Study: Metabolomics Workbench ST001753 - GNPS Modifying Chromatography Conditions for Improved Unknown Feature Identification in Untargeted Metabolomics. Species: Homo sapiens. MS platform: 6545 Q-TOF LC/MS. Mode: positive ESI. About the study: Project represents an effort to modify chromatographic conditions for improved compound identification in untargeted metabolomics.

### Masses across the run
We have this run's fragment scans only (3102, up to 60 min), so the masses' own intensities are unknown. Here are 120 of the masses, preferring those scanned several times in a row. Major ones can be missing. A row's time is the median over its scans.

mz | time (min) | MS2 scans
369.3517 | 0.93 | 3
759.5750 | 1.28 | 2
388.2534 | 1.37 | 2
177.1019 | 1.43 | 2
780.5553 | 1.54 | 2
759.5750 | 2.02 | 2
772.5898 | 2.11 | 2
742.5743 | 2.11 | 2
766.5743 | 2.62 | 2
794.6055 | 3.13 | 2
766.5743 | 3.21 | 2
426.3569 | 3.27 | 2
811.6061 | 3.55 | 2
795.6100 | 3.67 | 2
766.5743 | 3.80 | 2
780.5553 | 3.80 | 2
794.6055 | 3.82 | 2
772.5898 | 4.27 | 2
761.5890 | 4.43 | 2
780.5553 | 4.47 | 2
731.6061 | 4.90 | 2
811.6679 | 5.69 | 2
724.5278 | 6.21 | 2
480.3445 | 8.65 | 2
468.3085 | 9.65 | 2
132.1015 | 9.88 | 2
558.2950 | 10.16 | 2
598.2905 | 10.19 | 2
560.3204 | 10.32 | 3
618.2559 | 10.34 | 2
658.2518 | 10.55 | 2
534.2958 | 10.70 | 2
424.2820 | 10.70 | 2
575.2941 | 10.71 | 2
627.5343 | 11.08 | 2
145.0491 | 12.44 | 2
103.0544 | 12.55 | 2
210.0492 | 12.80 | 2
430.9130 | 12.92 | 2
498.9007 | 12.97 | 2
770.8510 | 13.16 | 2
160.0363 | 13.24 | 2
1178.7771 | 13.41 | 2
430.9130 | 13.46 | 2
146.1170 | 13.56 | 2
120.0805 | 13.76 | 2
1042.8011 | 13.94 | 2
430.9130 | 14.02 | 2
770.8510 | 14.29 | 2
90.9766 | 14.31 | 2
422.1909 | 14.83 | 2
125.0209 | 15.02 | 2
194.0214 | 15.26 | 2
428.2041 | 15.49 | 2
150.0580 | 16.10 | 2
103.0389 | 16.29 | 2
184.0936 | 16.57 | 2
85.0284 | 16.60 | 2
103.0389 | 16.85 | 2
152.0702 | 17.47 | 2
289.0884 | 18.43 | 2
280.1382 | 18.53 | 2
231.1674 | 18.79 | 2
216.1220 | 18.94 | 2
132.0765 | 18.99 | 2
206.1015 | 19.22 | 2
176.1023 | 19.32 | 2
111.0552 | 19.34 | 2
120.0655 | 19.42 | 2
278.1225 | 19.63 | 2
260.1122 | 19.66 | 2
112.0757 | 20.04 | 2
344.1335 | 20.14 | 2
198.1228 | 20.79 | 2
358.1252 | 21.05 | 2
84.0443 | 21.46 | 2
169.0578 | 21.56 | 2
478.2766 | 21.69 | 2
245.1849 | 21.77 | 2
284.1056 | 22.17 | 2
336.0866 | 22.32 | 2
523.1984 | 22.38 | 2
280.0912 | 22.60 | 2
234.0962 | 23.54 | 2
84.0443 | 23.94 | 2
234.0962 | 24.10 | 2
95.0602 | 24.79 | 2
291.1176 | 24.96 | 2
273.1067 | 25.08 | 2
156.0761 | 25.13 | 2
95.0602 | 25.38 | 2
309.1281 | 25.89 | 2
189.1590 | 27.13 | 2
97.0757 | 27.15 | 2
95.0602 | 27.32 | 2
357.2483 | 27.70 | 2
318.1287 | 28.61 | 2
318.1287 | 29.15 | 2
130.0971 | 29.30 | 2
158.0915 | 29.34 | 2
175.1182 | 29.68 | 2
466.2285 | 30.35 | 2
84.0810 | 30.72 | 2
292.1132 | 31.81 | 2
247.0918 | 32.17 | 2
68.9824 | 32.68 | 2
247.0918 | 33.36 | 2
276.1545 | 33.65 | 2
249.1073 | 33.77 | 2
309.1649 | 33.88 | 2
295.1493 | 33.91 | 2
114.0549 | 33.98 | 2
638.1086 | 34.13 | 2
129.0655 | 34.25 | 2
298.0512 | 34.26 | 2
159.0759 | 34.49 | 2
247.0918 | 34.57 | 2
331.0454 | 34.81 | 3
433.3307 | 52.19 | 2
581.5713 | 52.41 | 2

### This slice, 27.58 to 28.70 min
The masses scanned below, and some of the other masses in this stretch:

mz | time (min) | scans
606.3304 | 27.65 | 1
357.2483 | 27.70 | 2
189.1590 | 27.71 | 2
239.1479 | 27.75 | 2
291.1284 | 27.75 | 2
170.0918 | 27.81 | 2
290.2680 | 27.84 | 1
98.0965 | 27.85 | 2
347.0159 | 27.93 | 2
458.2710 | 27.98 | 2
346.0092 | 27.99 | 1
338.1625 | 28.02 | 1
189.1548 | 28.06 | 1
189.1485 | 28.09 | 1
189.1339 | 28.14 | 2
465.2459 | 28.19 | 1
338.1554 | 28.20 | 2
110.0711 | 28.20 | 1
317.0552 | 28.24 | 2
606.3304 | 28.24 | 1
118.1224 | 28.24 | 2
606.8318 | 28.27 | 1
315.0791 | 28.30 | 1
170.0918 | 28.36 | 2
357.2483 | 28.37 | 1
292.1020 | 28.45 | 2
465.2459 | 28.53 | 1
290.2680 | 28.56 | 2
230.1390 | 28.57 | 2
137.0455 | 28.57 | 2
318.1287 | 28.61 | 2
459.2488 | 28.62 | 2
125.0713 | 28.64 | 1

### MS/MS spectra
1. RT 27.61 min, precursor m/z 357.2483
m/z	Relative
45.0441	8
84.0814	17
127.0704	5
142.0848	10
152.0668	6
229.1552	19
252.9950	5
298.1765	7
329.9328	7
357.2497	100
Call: Losses from the precursor: C3H9N to 298.1765. Tentative formulas, best first: C17H33N4O4+, score 0.64. The first would be C17H32N4O4 as [M+H]+. Assuming C17H33N4O4+: peaks explained: 298.1765 C14H24N3O4+, 229.1552 C11H21N2O3+, 152.0668 C3H10N3O4+, 84.0814 C5H10N+. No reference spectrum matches.

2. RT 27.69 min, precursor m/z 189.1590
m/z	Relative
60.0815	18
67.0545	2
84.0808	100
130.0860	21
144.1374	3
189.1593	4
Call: [M+H]+ of Nepsilon,nepsilon,nepsilon-trimethyllysine (C9H20N2O2); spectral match. C[N+](C)(C)CCCCC(N)C(=O)[O-]. Class: Carboxylic acids and derivatives.
Assigned peaks: 189.1593 = C9H21N2O2+ (precursor) | 144.1374 = C8H18NO+ (loss of CH3NO) | 130.0860 = C6H12NO2+ (loss of C3H9N) | 84.0808 = C5H10N+ | 67.0545 = C5H7+ | 60.0815 = C3H10N+ protonated trimethylamine

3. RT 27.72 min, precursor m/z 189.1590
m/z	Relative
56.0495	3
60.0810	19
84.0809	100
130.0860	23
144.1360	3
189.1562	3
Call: Putatively Nepsilon,nepsilon,nepsilon-trimethyllysine (C9H20N2O2, [M+H]+): [N+](C)(C)(C)CCCCC(N)C(=O)[O-]. Class: Organic acids and derivatives > Carboxylic acids and derivatives.
Assigned peaks: 130.0860 = C6H12NO2+ (loss of C3H9N) | 84.0809 = C5H10N+ | 60.0810 = C3H10N+ protonated trimethylamine | 56.0495 = C3H6N+

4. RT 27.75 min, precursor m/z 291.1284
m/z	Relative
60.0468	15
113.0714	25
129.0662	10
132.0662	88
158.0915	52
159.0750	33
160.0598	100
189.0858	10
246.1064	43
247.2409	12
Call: [M+H]+ of C10H18N4O6; a weak lead is NC(=O)CN(CCN(CC(=O)O)CC(=O)O)CC(N)=O or something close to it. Estimated probability 0.50. Class: Carboxylic acids and derivatives.
Assigned peaks: 246.1064 = C9H16N3O5+ (loss of CH3NO) | 189.0858 = C7H13N2O4+ | 160.0598 = C6H10NO4+ | 159.0750 = C6H11N2O3+ | 158.0915 = C6H12N3O2+ | 132.0662 = C5H10NO3+ | 129.0662 = C5H9N2O2+ | 113.0714 = C5H9N2O+
Candidates for C10H18N4O6 [M+H]+, with the chance of each: NC(=O)CN(CCN(CC(=O)O)CC(=O)O)CC(N)=O, p=0.31 | NC(=O)CN(CCN(CC(N)=O)CC(=O)O)CC(=O)O, p=0.15 | NC(=O)CN(CCN(CNC=O)CC(=O)O)COC=O, p=0.04 | other, p=0.50

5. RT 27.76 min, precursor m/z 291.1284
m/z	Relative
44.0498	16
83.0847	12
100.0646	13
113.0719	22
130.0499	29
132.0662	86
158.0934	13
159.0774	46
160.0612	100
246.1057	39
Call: [M+H]+ of C10H18N4O6; a weak lead is NC(=O)CN(CCN(CC(=O)O)CC(=O)O)CC(N)=O or something close to it. Estimated probability 0.50. Class: Carboxylic acids and derivatives.
Assigned peaks: 160.0612 = C6H10NO4+ | 159.0774 = C6H11N2O3+ | 132.0662 = C5H10NO3+ | 130.0499 = C5H8NO3+ | 113.0719 = C5H9N2O+ | 83.0847 = C6H11+ | 44.0498 = C2H6N+
Candidates for C10H18N4O6 [M+H]+, with the chance of each: NC(=O)CN(CCN(CC(=O)O)CC(=O)O)CC(N)=O, p=0.31 | NC(=O)CN(CCN(CC(N)=O)CC(=O)O)CC(=O)O, p=0.15 | NC(=O)CN(CCN(CNC=O)CC(=O)O)COC=O, p=0.04 | other, p=0.50

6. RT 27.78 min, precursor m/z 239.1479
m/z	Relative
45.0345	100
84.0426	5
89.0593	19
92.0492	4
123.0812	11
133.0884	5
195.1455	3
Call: Tentatively pentaethylene glycol, OCCOCCOCCOCCOCCO (C10H22O6, [M+H]+). Estimated probability 0.65. Class: Organooxygen compounds.
Assigned peaks: 123.0812 = C8H11O+ | 89.0593 = C4H9O2+ | 45.0345 = C2H5O+
Candidates for C10H22O6 [M+H]+, with the chance of each: pentaethylene glycol, OCCOCCOCCOCCOCCO, p=0.65 | other, p=0.35

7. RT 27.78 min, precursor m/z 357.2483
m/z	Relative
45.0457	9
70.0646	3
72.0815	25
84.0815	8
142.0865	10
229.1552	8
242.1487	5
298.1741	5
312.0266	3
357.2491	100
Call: Losses from the precursor: C3H9N to 298.1741. Fragments with one fitting formula: 84.0815 C5H10N+, 72.0815 C4H10N+, 70.0646 C4H8N+. Tentative formulas, best first: C17H33N4O4+, score 0.18. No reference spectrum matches.

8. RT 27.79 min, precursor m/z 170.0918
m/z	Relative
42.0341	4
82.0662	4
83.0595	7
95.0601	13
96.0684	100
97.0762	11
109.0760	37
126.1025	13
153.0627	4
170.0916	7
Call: C7H12N3O2+; most likely C7H11N3O2 as [M+H]+. No structure assigned. Estimated probability 0.96. Class: Carboxylic acids and derivatives.
Assigned peaks: 170.0916 = C7H12N3O2+ (precursor) | 126.1025 = C6H12N3+ (loss of CO2) | 109.0760 = C6H9N2+ (loss of CH3NO2) | 97.0762 = C5H9N2+ (loss of C2H3NO2) | 95.0601 = C5H7N2+ (loss of C2H5NO2) | 83.0595 = C4H7N2+ (loss of C3H5NO2) | 82.0662 = C5H8N+ (loss of C2H4N2O2) | 42.0341 = C2H4N+
Candidates for C7H11N3O2 [M+H]+, with the chance of each: 3-methylhistidine, Cn1cncc1CC(N)C(=O)O, p=0.28 | 1-Methyl-L-histidine, Cn1cnc(CC(N)C(=O)O)c1, p=0.19 | other, p=0.53

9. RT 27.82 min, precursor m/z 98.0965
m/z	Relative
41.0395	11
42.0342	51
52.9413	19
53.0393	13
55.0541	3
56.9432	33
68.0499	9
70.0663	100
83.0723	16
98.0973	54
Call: Ion formula C6H12N+; adduct and structure open. Estimated probability 1.00.
Assigned peaks: 98.0973 = C6H12N+ (precursor) | 70.0663 = C4H8N+ (loss of C2H4) | 68.0499 = C4H6N+ (loss of C2H6) | 53.0393 = C4H5+ (loss of C2H7N) | 42.0342 = C2H4N+ (loss of C4H8) | 41.0395 = C3H5+ (loss of C3H7N)
Candidates, with the chance of each: 1-methylpiperidin-3-ol, CN1CCCC(O)C1 as [M+H-H2O]+, p=0.10 | 1-methyl-1-azoniabicyclo[3.1.0]hexane, C[N+]12CCCC1C2 as [M]+, p=0.05 | 1-ethyl-3,4-dihydro-2H-pyrrol-1-ium, CC[N+]1=CCCC1 as [M]+, p=0.03 | other, p=0.82

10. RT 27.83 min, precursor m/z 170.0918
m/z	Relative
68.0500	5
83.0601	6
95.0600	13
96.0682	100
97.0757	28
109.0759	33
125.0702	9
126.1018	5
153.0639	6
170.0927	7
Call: Level 2: 3-methylhistidine | C7H11N3O2 | [M+H]+ | Cn1cncc1CC(N)C(=O)O. Belongs to Organic acids and derivatives / Carboxylic acids and derivatives.
Assigned peaks: 170.0927 = C7H12N3O2+ (precursor) | 126.1018 = C6H12N3+ (loss of CO2) | 125.0702 = C6H9N2O+ (loss of CH3NO) | 109.0759 = C6H9N2+ (loss of CH3NO2) | 97.0757 = C5H9N2+ (piece *Cc1cncn1C) | 95.0600 = C5H7N2+ (piece *Cc1cncn1C) | 83.0601 = C4H7N2+ (piece *c1cncn1C) | 68.0500 = C4H6N+

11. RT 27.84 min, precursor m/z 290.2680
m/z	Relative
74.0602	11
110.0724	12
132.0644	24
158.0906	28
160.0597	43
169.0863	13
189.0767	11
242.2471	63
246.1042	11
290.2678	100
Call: Tentative composition C16H36NO3+. This scan alone may not settle the call.

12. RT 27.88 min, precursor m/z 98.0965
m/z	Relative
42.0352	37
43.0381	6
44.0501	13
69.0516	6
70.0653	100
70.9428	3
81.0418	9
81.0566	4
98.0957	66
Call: Ion formula C6H12N+; adduct and structure open. Estimated probability 0.99.
Assigned peaks: 98.0957 = C6H12N+ (precursor) | 70.0653 = C4H8N+ (loss of C2H4) | 44.0501 = C2H6N+ (loss of C4H6) | 42.0352 = C2H4N+ (loss of C4H8)
Candidates for C6H12N [M]+, with the chance of each: 1-ethyl-3,4-dihydro-2H-pyrrol-1-ium, CC[N+]1=CCCC1, p=0.17 | other, p=0.83

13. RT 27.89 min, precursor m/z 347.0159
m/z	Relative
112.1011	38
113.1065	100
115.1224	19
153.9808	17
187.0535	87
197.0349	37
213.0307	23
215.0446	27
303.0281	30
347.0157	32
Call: Losses from the precursor: CO2 to 303.0281. Fragments with one fitting formula: 115.1224 C6H15N2+, 113.1065 C6H13N2+. Formula: undetermined. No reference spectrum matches.

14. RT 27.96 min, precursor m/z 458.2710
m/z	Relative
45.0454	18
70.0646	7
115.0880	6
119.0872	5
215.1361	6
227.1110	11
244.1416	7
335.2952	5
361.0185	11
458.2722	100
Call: C19H36N7O6+; most likely C19H35N7O6 as [M+H]+. No structure assigned. Estimated probability 0.90. Class: Polypeptides. This scan alone may not settle the call.
Assigned peaks: 458.2722 = C19H36N7O6+ (precursor) | 115.0880 = C5H11N2O+ | 70.0646 = C4H8N+
Candidates for C19H35N7O6 [M+H]+, with the chance of each: CC(C)C(NC(=O)C1CCCN1C(=O)C(CCCNC(=N)N)NC(=O)C(N)CO)C(=O)O (in silico), p=0.15 | other, p=0.85

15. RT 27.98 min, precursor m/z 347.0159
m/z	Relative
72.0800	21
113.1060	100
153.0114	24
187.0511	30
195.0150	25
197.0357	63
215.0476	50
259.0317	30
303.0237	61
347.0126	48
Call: Fragments with one fitting formula: 113.1060 C6H13N2+, 72.0800 C4H10N+. Formula: undetermined. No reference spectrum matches.

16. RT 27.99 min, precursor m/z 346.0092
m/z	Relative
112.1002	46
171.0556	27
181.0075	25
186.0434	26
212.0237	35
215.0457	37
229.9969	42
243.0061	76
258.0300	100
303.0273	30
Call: Formula: undetermined. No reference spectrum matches.

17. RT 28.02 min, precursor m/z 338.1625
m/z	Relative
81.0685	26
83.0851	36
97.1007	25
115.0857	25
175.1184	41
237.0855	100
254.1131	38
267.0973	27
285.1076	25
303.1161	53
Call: Fragments with one fitting formula: 115.0857 C5H11N2O+, 97.1007 C7H13+, 83.0851 C6H11+. Formula: undetermined. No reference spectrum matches.

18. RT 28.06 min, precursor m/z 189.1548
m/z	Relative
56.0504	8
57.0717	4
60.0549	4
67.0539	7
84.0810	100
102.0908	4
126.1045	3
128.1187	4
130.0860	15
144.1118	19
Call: Formula: undetermined. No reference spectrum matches.

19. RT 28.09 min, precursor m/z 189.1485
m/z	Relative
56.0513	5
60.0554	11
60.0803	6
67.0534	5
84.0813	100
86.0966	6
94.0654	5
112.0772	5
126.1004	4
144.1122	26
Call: Formula: undetermined. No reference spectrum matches.

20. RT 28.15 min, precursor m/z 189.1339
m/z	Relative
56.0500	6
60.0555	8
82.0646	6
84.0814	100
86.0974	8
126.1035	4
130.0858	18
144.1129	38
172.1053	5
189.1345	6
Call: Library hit: Homoarginine; C7H16N4O2; [M+H]+; NC(N)=NCCCCC(N)C(=O)O. (Organic acids and derivatives > Carboxylic acids and derivatives).
Assigned peaks: 189.1345 = C7H17N4O2+ (precursor) | 144.1129 = C6H14N3O+ (loss of CH3NO) | 130.0858 = C6H12NO2+ (piece *CCCCC(N)C(=O)O) | 126.1035 = C6H12N3+ (loss of CH5NO2) | 86.0974 = C5H12N+ | 84.0814 = C5H10N+ | 82.0646 = C5H8N+ | 56.0500 = C3H6N+

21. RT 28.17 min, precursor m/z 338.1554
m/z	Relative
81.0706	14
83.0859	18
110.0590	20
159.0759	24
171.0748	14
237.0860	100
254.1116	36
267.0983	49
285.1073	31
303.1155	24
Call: C12H24N3O8+; most likely C12H23N3O8 as [M+H]+. No structure assigned. Estimated probability 0.77.
Assigned peaks: 285.1073 = C12H17N2O6+ (loss of 2 H2O + NH3) | 267.0983 = C12H15N2O5+ | 254.1116 = C11H16N3O4+ | 237.0860 = C11H13N2O4+ | 171.0748 = C7H11N2O3+ | 159.0759 = C6H11N2O3+ | 110.0590 = C6H8NO+ | 83.0859 = C6H11+ | 81.0706 = C6H9+
Candidates for C12H23N3O8 [M+H]+, with the chance of each: NC(=O)NCCCC(NCC(=O)C(O)C(O)C(O)CO)C(=O)O (in silico), p=0.11 | NC(=O)NCCCC(NCC1(O)OC(CO)C(O)C1O)C(=O)O (in silico), p=0.03 | other, p=0.86

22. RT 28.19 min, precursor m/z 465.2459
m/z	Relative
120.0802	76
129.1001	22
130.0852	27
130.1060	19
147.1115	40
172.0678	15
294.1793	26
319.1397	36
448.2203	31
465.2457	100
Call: Tentative composition C21H33N6O6+. Estimated probability 0.56.
Assigned peaks: 465.2457 = C21H33N6O6+ (precursor) | 448.2203 = C21H30N5O6+ (loss of NH3) | 319.1397 = C15H19N4O4+ | 130.0852 = C6H12NO2+ | 120.0802 = C8H10N+

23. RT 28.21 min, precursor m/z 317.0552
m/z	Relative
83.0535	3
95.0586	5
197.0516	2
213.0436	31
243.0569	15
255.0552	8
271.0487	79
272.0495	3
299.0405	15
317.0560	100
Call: Losses from the precursor: CH2O2 to 271.0487, C2H2O3 to 243.0569. Formula: undetermined. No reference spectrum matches.

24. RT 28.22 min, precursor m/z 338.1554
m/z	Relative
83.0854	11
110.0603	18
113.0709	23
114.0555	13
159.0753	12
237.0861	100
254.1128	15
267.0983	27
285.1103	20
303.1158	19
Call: C12H24N3O8+; most likely C12H23N3O8 as [M+H]+. No structure assigned. Estimated probability 0.77.
Assigned peaks: 303.1158 = C12H19N2O7+ (loss of H2O + NH3) | 285.1103 = C12H17N2O6+ (loss of 2 H2O + NH3) | 267.0983 = C12H15N2O5+ | 254.1128 = C11H16N3O4+ | 237.0861 = C11H13N2O4+ | 159.0753 = C6H11N2O3+ | 114.0555 = C5H8NO2+ | 113.0709 = C5H9N2O+ | 110.0603 = C6H8NO+ | 83.0854 = C6H11+
Candidates for C12H23N3O8 [M+H]+, with the chance of each: NC(=O)NCCCC(NCC(=O)C(O)C(O)C(O)CO)C(=O)O (in silico), p=0.11 | NC(=O)NCCCC(NCC1(O)OC(CO)C(O)C1O)C(=O)O (in silico), p=0.03 | other, p=0.86

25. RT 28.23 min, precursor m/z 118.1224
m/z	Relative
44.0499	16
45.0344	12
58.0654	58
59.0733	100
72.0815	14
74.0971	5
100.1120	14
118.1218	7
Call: [M+H]+ of C6H15NO, probably N,N-Diethylethanolamine, CCN(CC)CCO. Estimated probability 0.80. Class: Organonitrogen compounds.
Assigned peaks: 118.1218 = C6H16NO+ (precursor) | 100.1120 = C6H14N+ (loss of H2O) | 74.0971 = C4H12N+ (loss of C2H4O) | 72.0815 = C4H10N+ (loss of C2H6O) | 58.0654 = C3H8N+ (loss of C3H8O) | 45.0344 = C2H5O+ (loss of C4H11N) | 44.0499 = C2H6N+ (loss of C4H10O)
Candidates for C6H15NO [M+H]+, with the chance of each: N,N-Diethylethanolamine, CCN(CC)CCO, p=0.80 | other, p=0.20

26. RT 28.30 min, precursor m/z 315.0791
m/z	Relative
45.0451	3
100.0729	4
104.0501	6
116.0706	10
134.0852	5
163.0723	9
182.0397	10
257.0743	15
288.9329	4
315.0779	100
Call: Tentatively EDTA, O=C(O)CN(CCN(CC(=O)O)CC(=O)O)CC(=O)O (C10H16N2O8, [M+Na]+). Estimated probability 0.67.
Assigned peaks: 315.0779 = C10H16N2NaO8+ (precursor) | 116.0706 = C5H10NO2+ | 104.0501 = C7H6N+
Candidates for C10H16N2O8 [M+Na]+, with the chance of each: EDTA, O=C(O)CN(CCN(CC(=O)O)CC(=O)O)CC(=O)O, p=0.67 | other, p=0.33

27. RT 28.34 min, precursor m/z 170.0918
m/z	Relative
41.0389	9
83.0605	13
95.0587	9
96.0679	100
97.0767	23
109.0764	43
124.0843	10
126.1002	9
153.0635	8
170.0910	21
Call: C7H12N3O2+; most likely C7H11N3O2 as [M+H]+. No structure assigned. Estimated probability 0.97. Class: Carboxylic acids and derivatives.
Assigned peaks: 170.0910 = C7H12N3O2+ (precursor) | 109.0764 = C6H9N2+ (loss of CH3NO2) | 97.0767 = C5H9N2+ (loss of C2H3NO2) | 83.0605 = C4H7N2+ (loss of C3H5NO2) | 41.0389 = C3H5+
Candidates for C7H11N3O2 [M+H]+, with the chance of each: 3-methylhistidine, Cn1cncc1CC(N)C(=O)O, p=0.38 | 1-Methyl-L-histidine, Cn1cnc(CC(N)C(=O)O)c1, p=0.19 | other, p=0.43

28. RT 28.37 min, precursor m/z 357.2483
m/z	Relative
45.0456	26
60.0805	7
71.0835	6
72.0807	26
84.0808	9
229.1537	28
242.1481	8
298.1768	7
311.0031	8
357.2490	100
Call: Losses from the precursor: C3H9N to 298.1768. Fragments with one fitting formula: 84.0808 C5H10N+, 72.0807 C4H10N+, 60.0805 C3H10N+. Tentative formulas, best first: C17H33N4O4+, score 0.11. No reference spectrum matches.

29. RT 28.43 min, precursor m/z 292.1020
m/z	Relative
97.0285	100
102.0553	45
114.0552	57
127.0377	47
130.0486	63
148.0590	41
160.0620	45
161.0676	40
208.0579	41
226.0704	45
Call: [M+H-H2O]+ of C11H19NO9; a weak lead is O=C(O)CCC(NCC(=O)C(O)C(O)C(O)CO)C(=O)O or something close to it. Estimated probability 0.51. Class: Carboxylic acids and derivatives.
Assigned peaks: 226.0704 = C10H12NO5+ | 148.0590 = C5H10NO4+ | 130.0486 = C5H8NO3+ | 127.0377 = C6H7O3+ | 114.0552 = C5H8NO2+ | 102.0553 = C4H8NO2+ | 97.0285 = C5H5O2+
Candidates for C11H19NO9 [M+H-H2O]+, with the chance of each: O=C(O)CCC(NCC(=O)C(O)C(O)C(O)CO)C(=O)O, p=0.26 | other, p=0.74

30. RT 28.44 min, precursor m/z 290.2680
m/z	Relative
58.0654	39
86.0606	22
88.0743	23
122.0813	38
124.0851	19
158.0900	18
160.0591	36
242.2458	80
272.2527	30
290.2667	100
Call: Tentative composition C16H36NO3+. Estimated probability 0.84.
Assigned peaks: 290.2667 = C16H36NO3+ (precursor) | 242.2458 = C15H32NO+ (loss of CH4O2) | 122.0813 = C4H12NO3+ | 88.0743 = C4H10NO+ | 86.0606 = C4H8NO+ | 58.0654 = C3H8N+
Candidates, with the chance of each: 16-hydroxypalmitic acid, O=C(O)CCCCCCCCCCCCCCCO as [M+NH4]+, p=0.10 | N,N-bis(2-hydroxyethyl)dodecan-1-amine oxide, CCCCCCCCCCCC[N+]([O-])(CCO)CCO as [M+H]+, p=0.06 | hydroxyhexadecanoate, CCCCCCCCCCCCCCC(O)C(=O)O as [M+NH4]+, p=0.04 | other, p=0.80

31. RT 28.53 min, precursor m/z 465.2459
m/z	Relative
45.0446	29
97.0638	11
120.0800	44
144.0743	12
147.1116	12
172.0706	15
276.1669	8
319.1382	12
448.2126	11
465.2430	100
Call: Fragments with one fitting formula: 147.1116 C6H15N2O2+. Tentative formulas, best first: C21H33N6O6+, score 0.15. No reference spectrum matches.

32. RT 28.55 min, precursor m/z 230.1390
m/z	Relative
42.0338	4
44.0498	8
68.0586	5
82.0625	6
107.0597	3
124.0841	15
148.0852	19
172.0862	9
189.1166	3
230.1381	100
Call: Tentative composition C12H16N5+. The call may need more than this one scan.

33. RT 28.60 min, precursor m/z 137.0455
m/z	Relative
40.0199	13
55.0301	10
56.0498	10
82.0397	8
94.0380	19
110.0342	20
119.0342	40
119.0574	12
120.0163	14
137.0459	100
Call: C5H5N4O+; most likely C5H4N4O as [M+H]+. No structure assigned.

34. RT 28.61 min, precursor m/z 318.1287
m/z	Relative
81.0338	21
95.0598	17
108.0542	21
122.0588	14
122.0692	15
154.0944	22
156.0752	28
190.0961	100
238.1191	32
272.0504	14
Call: C12H20N3O7+; most likely C12H19N3O7 as [M+H]+. No structure assigned. Estimated probability 0.92. Class: Carboxylic acids and derivatives.
Assigned peaks: 238.1191 = C11H16N3O3+ (loss of CH4O4) | 190.0961 = C10H12N3O+ | 156.0752 = C6H10N3O2+ | 122.0588 = C7H8NO+ | 108.0542 = C5H6N3+ | 95.0598 = C5H7N2+ | 81.0338 = C5H5O+
Candidates for C12H19N3O7 [M+H]+, with the chance of each: <small>D</small>-Fructose-<small>L</small>-histidine, O=C(O)C(Cc1cnc[nH]1)NCC(=O)C(O)C(O)C(O)CO, p=0.13 | N-(1-Deoxy-1-fructosyl)histidine, O=C(O)C(Cc1c[nH]cn1)NCC1(O)OC(CO)C(O)C1O, p=0.12 | O=C(O)C(Cc1cnc[nH]1)NCC1(O)OCC(O)C(O)C1O, p=0.05 | other, p=0.70

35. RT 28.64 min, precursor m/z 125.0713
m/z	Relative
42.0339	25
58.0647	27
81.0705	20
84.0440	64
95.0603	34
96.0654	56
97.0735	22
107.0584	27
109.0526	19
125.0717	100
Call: Tentative composition C6H9N2O+. Estimated probability 0.74.
Assigned peaks: 125.0717 = C6H9N2O+ (precursor) | 95.0603 = C5H7N2+ (loss of CH2O) | 84.0440 = C4H6NO+ (loss of C2H3N) | 58.0647 = C3H8N+ (loss of C3HNO) | 42.0339 = C2H4N+ (loss of C4H5NO)

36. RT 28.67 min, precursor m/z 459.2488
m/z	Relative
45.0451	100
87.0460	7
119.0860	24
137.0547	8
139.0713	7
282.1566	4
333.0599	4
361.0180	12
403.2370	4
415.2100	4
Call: Fragments with one fitting formula: 119.0860 C9H11+. Tentative formulas, best first: C25H35N2O6+, score 0.12. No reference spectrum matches.

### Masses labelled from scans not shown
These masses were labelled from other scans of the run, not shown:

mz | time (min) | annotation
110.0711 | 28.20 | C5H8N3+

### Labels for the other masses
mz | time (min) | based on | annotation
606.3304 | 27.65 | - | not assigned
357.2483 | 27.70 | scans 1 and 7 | not assigned
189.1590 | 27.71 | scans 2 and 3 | putatively Nepsilon,nepsilon,nepsilon-trimethyllysine, C9H20N2O2 [M+H]+
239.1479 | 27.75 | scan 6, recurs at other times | tentatively pentaethylene glycol, C10H22O6 [M+H]+, usually a lab contaminant (perhaps background, or a peak's tail)
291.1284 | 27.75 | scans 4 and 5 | tentatively NC(=O)CN(CCN(CC(=O)O)CC(=O)O)CC(N)=O or an isomer, C10H18N4O6 [M+H]+
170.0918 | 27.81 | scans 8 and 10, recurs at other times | putatively 3-methylhistidine, C7H11N3O2 [M+H]+ (perhaps background, or a peak's tail)
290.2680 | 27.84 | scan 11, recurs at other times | tentatively C16H36NO3+ (perhaps background, or a peak's tail)
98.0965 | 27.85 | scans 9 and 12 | C6H12N+
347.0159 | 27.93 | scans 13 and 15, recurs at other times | not assigned (perhaps background, or a peak's tail)
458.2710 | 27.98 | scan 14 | probably C19H35N7O6 [M+H]+
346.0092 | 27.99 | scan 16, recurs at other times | not assigned (perhaps background, or a peak's tail)
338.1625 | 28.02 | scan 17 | not assigned
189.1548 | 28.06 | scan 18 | not assigned
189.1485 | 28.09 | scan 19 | not assigned
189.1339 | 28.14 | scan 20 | putatively Homoarginine, C7H16N4O2 [M+H]+
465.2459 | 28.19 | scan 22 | tentatively C21H33N6O6+
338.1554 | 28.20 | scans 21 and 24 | probably C12H23N3O8 [M+H]+
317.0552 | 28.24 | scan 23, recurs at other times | not assigned (perhaps background, or a peak's tail)
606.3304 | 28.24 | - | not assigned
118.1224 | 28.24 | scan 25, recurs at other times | likely N,N-Diethylethanolamine, C6H15NO [M+H]+, usually a lab contaminant (perhaps background, or a peak's tail)
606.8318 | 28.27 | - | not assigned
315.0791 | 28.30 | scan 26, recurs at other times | tentatively EDTA, C10H16N2O8 [M+Na]+, usually a lab contaminant (perhaps background, or a peak's tail)
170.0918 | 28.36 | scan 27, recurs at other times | probably C7H11N3O2 [M+H]+ (perhaps background, or a peak's tail)
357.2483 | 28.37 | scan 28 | not assigned
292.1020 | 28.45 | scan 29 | tentatively O=C(O)CCC(NCC(=O)C(O)C(O)C(O)CO)C(=O)O or an isomer, C11H19NO9 [M+H-H2O]+
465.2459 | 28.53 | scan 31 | not assigned
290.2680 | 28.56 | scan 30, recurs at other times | tentatively C16H36NO3+ (perhaps background, or a peak's tail)
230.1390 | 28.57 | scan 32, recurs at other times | tentatively C12H16N5+ (perhaps background, or a peak's tail)
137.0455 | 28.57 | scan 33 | probably C5H4N4O [M+H]+
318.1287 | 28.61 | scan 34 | probably C12H19N3O7 [M+H]+
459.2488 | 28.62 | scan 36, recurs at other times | not assigned (perhaps background, or a peak's tail)
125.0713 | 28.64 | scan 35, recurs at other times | tentatively C6H9N2O+ (perhaps background, or a peak's tail)